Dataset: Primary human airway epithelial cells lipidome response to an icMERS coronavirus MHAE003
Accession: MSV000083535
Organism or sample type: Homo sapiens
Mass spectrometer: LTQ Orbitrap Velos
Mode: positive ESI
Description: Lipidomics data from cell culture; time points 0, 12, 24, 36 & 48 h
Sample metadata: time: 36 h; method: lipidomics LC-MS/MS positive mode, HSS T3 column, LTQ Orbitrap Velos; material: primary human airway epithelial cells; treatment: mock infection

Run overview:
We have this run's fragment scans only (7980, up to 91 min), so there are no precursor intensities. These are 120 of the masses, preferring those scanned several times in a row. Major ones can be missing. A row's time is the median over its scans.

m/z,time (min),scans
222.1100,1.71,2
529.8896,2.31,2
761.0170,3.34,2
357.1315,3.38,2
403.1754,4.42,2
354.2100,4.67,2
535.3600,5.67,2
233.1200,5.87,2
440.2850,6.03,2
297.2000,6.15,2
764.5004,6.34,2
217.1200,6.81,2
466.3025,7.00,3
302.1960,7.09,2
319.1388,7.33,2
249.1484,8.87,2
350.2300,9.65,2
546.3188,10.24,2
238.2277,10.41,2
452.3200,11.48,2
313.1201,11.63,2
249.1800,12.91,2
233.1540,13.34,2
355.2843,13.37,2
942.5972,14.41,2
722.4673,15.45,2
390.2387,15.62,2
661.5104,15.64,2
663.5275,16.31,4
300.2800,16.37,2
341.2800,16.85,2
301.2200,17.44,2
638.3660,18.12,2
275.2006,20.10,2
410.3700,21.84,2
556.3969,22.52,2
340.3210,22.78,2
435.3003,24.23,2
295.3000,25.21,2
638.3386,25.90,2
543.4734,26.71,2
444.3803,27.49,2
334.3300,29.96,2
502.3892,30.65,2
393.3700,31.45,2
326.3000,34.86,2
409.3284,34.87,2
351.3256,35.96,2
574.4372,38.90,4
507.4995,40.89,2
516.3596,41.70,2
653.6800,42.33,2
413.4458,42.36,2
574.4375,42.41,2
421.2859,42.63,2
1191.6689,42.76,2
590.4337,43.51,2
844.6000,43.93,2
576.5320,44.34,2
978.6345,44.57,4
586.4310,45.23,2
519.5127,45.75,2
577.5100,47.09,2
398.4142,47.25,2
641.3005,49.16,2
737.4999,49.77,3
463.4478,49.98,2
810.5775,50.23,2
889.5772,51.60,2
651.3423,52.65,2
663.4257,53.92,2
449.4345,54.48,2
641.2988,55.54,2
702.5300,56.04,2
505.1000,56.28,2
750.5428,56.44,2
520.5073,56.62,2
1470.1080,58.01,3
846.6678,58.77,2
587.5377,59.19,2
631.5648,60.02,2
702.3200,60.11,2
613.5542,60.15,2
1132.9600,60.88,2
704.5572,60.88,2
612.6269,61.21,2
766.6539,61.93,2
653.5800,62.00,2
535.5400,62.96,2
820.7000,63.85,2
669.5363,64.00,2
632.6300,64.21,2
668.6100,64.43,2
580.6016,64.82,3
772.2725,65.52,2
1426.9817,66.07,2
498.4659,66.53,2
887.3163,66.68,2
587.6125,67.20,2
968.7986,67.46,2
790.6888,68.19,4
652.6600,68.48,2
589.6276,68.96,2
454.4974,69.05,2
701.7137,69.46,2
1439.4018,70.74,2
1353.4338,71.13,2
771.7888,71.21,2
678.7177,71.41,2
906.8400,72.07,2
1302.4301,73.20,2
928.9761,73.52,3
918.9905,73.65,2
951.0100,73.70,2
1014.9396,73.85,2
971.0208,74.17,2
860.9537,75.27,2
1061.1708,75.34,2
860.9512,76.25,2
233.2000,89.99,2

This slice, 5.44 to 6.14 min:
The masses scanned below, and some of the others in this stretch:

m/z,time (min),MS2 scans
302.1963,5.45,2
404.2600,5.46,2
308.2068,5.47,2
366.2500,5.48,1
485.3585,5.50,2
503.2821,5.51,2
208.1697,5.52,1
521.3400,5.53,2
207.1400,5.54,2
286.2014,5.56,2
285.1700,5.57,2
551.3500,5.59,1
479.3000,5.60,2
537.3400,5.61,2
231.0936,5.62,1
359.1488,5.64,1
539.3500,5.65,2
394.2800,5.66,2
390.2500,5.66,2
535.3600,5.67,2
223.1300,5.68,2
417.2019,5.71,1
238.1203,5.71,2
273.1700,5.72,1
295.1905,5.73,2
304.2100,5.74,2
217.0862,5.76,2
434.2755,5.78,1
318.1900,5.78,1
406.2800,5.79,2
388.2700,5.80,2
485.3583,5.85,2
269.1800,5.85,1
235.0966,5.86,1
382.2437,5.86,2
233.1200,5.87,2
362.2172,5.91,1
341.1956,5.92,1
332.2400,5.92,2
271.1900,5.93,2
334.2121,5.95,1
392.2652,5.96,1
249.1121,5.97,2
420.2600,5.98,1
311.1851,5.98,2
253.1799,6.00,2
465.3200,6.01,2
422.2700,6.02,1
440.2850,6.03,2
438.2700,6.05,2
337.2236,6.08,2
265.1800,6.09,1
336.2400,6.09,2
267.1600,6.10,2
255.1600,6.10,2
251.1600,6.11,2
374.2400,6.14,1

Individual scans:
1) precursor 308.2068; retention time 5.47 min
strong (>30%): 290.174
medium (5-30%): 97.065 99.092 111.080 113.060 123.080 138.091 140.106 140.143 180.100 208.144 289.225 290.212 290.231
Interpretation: By mass alone: 140.143 C9H18N+, 99.092 C5H11N2+.

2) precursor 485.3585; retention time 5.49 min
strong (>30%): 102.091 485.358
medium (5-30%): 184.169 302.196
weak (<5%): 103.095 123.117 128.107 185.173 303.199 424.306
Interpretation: Likely CC1(C)CC(OC(=O)CCC(=O)OC2CC(C)(C)N(CCO)C(C)(C)C2)CC(C)(C)N1CCO (C26H48N2O6, [M+H]+). (p = 0.71). Class: Piperidines.
Peak formulas, by exact mass: 102.091 C5H12NO+; 123.117 C9H15+; 128.107 C7H14NO+; 184.169 C11H22NO+; 302.196 C15H28NO5+; 424.306 C24H42NO5+; 485.358 C26H49N2O6+ precursor
Candidates for C26H48N2O6 [M+H]+, with the chance of each: CC1(C)CC(OC(=O)CCC(=O)OC2CC(C)(C)N(CCO)C(C)(C)C2)CC(C)(C)N1CCO, p=0.71; CCON1C(C)(C)CC(OC(=O)CCC(=O)OC2CC(C)(C)N(OCC)C(C)(C)C2)CC1(C)C, p=0.04; not listed, p=0.25

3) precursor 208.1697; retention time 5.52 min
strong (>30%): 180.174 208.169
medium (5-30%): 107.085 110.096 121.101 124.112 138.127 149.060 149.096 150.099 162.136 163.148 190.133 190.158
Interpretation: Ion formula C13H22NO+; adduct and structure open. (p = 0.93).
Peak formulas, by exact mass: 107.085 C8H11+; 110.096 C7H12N+; 121.101 C9H13+; 124.112 C8H14N+; 138.127 C9H16N+; 149.096 C10H13O+; 163.148 C12H19+; 180.174 C12H22N+; 190.158 C13H20N+; 208.169 C13H22NO+ precursor

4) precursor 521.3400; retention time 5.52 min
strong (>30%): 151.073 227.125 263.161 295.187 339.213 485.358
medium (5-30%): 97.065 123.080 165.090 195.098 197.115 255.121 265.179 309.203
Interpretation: By mass alone: 97.065 C6H9O+.

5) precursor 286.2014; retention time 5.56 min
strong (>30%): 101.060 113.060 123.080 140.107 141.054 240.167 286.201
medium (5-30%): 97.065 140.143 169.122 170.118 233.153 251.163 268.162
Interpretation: Ion formula probably C15H28NO4+. This scan alone may not settle the call. (p = 0.74).
Peak formulas, by exact mass: 97.065 C6H9O+; 101.060 C5H9O2+; 113.060 C6H9O2+; 123.080 C8H11O+; 140.107 C8H14NO+; 140.143 C9H18N+; 141.054 C7H9O3+; 169.122 C10H17O2+; 170.118 C9H16NO2+; 233.153 C15H21O2+; 251.163 C15H23O3+; 286.201 C15H28NO4+ precursor

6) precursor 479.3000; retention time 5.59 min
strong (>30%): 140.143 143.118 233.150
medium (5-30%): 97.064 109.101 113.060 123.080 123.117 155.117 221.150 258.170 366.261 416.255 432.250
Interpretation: By mass alone: 140.143 C9H18N+, 123.117 C9H15+, 109.101 C8H13+.

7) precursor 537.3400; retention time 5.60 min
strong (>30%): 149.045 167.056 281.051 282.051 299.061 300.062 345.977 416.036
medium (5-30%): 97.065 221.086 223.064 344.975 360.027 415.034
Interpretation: Not annotated.

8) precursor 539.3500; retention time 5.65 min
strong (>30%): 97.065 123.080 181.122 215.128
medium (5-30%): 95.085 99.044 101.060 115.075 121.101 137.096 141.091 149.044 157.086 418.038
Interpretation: By mass alone: 157.086 C8H13O3+, 141.091 C8H13O2+, 121.101 C9H13+, 95.085 C7H11+. Ranked ion formulas (unconfirmed): C29H51N2O5S+, score 0.36.

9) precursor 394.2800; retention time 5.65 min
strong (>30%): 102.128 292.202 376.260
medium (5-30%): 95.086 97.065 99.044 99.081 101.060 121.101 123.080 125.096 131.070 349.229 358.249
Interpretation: By mass alone: 121.101 C9H13+, 102.128 C6H16N+, 101.060 C5H9O2+, 99.081 C6H11O+, 99.044 C5H7O2+, 97.065 C6H9O+, 95.086 C7H11+.

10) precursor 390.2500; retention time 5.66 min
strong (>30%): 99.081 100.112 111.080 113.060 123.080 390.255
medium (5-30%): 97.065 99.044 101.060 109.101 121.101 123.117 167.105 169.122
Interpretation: By mass alone: 123.117 C9H15+, 121.101 C9H13+, 109.101 C8H13+, 101.060 C5H9O2+, 100.112 C6H14N+, 99.081 C6H11O+. Ranked ion formulas (unconfirmed): C19H36NO7+, score 0.15.

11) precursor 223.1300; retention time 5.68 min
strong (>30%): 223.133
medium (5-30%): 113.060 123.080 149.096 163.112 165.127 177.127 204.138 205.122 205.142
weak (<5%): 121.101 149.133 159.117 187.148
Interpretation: Ion formula C13H19O3+; adduct and structure open. (p = 0.92).
Peak formulas, by exact mass: 113.060 C6H9O2+; 121.101 C9H13+; 123.080 C8H11O+; 149.096 C10H13O+; 149.133 C11H17+; 159.117 C12H15+; 163.112 C11H15O+; 165.127 C11H17O+; 177.127 C12H17O+; 205.122 C13H17O2+; 223.133 C13H19O3+ precursor

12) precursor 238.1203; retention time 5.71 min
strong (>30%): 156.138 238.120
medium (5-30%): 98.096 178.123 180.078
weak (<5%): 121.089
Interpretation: By mass alone: 98.096 C6H12N+. Ranked ion formulas (unconfirmed): C9H21NO4P+, score 0.15.

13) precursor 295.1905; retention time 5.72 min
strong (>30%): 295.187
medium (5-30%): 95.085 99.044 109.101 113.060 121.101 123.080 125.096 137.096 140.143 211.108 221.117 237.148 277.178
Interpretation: By mass alone: 140.143 C9H18N+, 125.096 C8H13O+, 121.101 C9H13+, 109.101 C8H13+, 95.085 C7H11+.

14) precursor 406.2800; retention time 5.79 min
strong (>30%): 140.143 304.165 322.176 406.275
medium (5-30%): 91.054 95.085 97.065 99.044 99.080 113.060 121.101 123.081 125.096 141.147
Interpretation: By mass alone: 140.143 C9H18N+, 123.081 C8H11O+, 121.101 C9H13+, 99.044 C5H7O2+, 95.085 C7H11+, 91.054 C7H7+. Ranked ion formulas (unconfirmed): C20H40NO7+, score 0.15.

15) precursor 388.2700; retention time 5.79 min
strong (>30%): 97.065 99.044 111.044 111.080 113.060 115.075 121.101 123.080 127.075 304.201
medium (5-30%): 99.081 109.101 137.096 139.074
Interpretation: By mass alone: 121.101 C9H13+, 111.044 C6H7O2+, 109.101 C8H13+, 99.081 C6H11O+. Ranked ion formulas (unconfirmed): C20H38NO6+, score 0.26.

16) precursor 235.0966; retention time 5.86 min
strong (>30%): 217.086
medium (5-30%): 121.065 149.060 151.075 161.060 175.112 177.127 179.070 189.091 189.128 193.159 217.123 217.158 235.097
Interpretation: C13H15O4+; most likely C13H14O4 as [M+H]+. No structure assigned. (p = 0.95).
Peak formulas, by exact mass: 121.065 C8H9O+; 149.060 C9H9O2+; 151.075 C9H11O2+; 161.060 C10H9O2+; 179.070 C10H11O3+; 189.091 C12H13O2+; 217.086 C13H13O3+; 235.097 C13H15O4+ precursor

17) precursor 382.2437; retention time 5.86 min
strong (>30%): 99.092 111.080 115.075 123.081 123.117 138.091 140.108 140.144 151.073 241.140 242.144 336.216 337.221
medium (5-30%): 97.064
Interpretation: By mass alone: 140.144 C9H18N+, 123.117 C9H15+, 99.092 C5H11N2+.

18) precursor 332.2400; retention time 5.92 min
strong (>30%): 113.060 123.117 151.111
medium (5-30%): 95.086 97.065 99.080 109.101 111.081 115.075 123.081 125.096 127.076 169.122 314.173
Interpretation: By mass alone: 127.076 C7H11O2+, 125.096 C8H13O+, 123.117 C9H15+, 123.081 C8H11O+, 111.081 C7H11O+, 109.101 C8H13+, 97.065 C6H9O+, 95.086 C7H11+.

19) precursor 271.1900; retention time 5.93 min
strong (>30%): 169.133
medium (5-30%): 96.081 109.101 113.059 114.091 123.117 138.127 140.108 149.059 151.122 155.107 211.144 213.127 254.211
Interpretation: Ion formula probably C15H27O4+. This scan alone may not settle the call.

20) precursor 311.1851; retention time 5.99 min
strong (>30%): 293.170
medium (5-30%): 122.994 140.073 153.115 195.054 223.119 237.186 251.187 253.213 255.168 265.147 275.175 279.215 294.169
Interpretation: Ion formula probably C17H27O5+. This scan alone may not settle the call.

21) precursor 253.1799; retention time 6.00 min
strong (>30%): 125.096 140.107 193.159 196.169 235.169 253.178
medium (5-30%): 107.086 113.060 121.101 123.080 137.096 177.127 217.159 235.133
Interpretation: Precursor loses H2O to 235.169, 2 H2O to 217.159, C2H4O2 to 193.159. By mass alone: 121.101 C9H13+, 107.086 C8H11+.

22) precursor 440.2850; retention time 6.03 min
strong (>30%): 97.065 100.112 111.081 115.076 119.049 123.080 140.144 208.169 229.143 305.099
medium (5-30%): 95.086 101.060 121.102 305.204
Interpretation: By mass alone: 140.144 C9H18N+, 121.102 C9H13+, 115.076 C6H11O2+, 111.081 C7H11O+, 101.060 C5H9O2+, 100.112 C6H14N+, 95.086 C7H11+.

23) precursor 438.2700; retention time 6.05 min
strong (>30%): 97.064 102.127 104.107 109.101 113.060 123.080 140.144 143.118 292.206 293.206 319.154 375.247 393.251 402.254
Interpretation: By mass alone: 140.144 C9H18N+, 113.060 C6H9O2+, 109.101 C8H13+, 104.107 C5H14NO+, 102.127 C6H16N+. Commonly read as 104.107 (choline), though other structures fit.

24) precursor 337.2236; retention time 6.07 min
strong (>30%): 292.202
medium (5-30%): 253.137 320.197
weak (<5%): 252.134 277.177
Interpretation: Precursor loses NH3 to 320.197, CH3NO to 292.202. Ranked ion formulas (unconfirmed): C17H29N4O3+, score 0.88. If right, neutral C17H28N4O3, [M+H]+. If C17H29N4O3+: assigned ions: 320.197 C17H26N3O3+, 292.202 C16H26N3O2+, 252.134 C12H18N3O3+.

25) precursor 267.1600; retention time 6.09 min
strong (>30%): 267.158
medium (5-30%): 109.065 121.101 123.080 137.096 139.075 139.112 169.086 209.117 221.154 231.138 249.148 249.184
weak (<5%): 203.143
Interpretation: C15H23O4+; most likely C15H22O4 as [M+H]+. No structure assigned. (p = 0.87).
Peak formulas, by exact mass: 109.065 C7H9O+; 121.101 C9H13+; 123.080 C8H11O+; 137.096 C9H13O+; 139.075 C8H11O2+; 139.112 C9H15O+; 169.086 C9H13O3+; 203.143 C14H19O+; 209.117 C12H17O3+; 221.154 C14H21O2+; 231.138 C15H19O2+; 249.148 C15H21O3+; 267.158 C15H23O4+ precursor

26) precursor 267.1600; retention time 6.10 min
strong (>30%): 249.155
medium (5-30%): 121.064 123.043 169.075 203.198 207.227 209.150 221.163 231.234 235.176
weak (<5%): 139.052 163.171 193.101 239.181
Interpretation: Ion formula C15H23O4+; adduct and structure open. This scan alone may not settle the call. Some main peaks are unassigned, so the spectrum may be mixed.

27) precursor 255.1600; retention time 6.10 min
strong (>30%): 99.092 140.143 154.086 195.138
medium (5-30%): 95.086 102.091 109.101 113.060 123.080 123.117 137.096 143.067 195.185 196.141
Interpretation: Ion formula probably C14H23O4+. This spectrum alone may not be enough to confirm it.

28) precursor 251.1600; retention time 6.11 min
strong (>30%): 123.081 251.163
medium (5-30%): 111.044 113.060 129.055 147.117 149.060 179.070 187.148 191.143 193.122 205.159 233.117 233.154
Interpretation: By mass alone: 113.060 C6H9O2+.

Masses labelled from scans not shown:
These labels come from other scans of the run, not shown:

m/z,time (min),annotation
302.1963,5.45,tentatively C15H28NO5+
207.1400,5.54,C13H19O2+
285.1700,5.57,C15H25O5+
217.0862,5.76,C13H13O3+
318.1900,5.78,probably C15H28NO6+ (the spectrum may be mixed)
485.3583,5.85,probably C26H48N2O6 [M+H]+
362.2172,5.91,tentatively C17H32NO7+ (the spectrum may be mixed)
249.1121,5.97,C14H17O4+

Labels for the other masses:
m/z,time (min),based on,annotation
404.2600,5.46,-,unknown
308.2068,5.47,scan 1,unknown
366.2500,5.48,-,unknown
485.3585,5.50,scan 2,"likely CC1(C)CC(OC(=O)CCC(=O)OC2CC(C)(C)N(CCO)C(C)(C)C2)CC(C)(C)N1CCO, C26H48N2O6 [M+H]+, usually a lab contaminant"
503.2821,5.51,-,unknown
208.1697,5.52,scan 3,C13H22NO+
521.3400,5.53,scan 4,unknown
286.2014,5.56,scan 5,tentatively C15H28NO4+
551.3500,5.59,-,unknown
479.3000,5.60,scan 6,unknown
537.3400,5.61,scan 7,unknown
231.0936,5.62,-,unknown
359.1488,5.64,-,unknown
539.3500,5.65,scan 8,unknown
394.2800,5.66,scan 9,unknown
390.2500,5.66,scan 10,unknown
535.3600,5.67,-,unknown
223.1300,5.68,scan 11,C13H19O3+
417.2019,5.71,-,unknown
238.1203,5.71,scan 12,unknown
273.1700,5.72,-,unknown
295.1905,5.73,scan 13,unknown
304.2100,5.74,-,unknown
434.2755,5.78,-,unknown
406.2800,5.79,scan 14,unknown
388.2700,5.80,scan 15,unknown
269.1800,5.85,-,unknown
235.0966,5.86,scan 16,probably C13H14O4 [M+H]+
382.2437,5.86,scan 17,unknown
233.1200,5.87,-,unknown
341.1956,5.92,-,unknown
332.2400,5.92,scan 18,unknown
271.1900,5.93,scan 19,tentatively C15H27O4+
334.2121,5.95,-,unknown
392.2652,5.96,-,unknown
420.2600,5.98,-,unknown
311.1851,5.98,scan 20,tentatively C17H27O5+
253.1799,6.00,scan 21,unknown
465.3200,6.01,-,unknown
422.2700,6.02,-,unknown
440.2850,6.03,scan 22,unknown
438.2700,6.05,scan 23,unknown
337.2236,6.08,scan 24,unknown
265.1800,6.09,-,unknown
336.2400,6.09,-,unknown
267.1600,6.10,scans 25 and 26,probably C15H22O4 [M+H]+
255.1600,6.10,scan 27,tentatively C14H23O4+
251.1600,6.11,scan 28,unknown
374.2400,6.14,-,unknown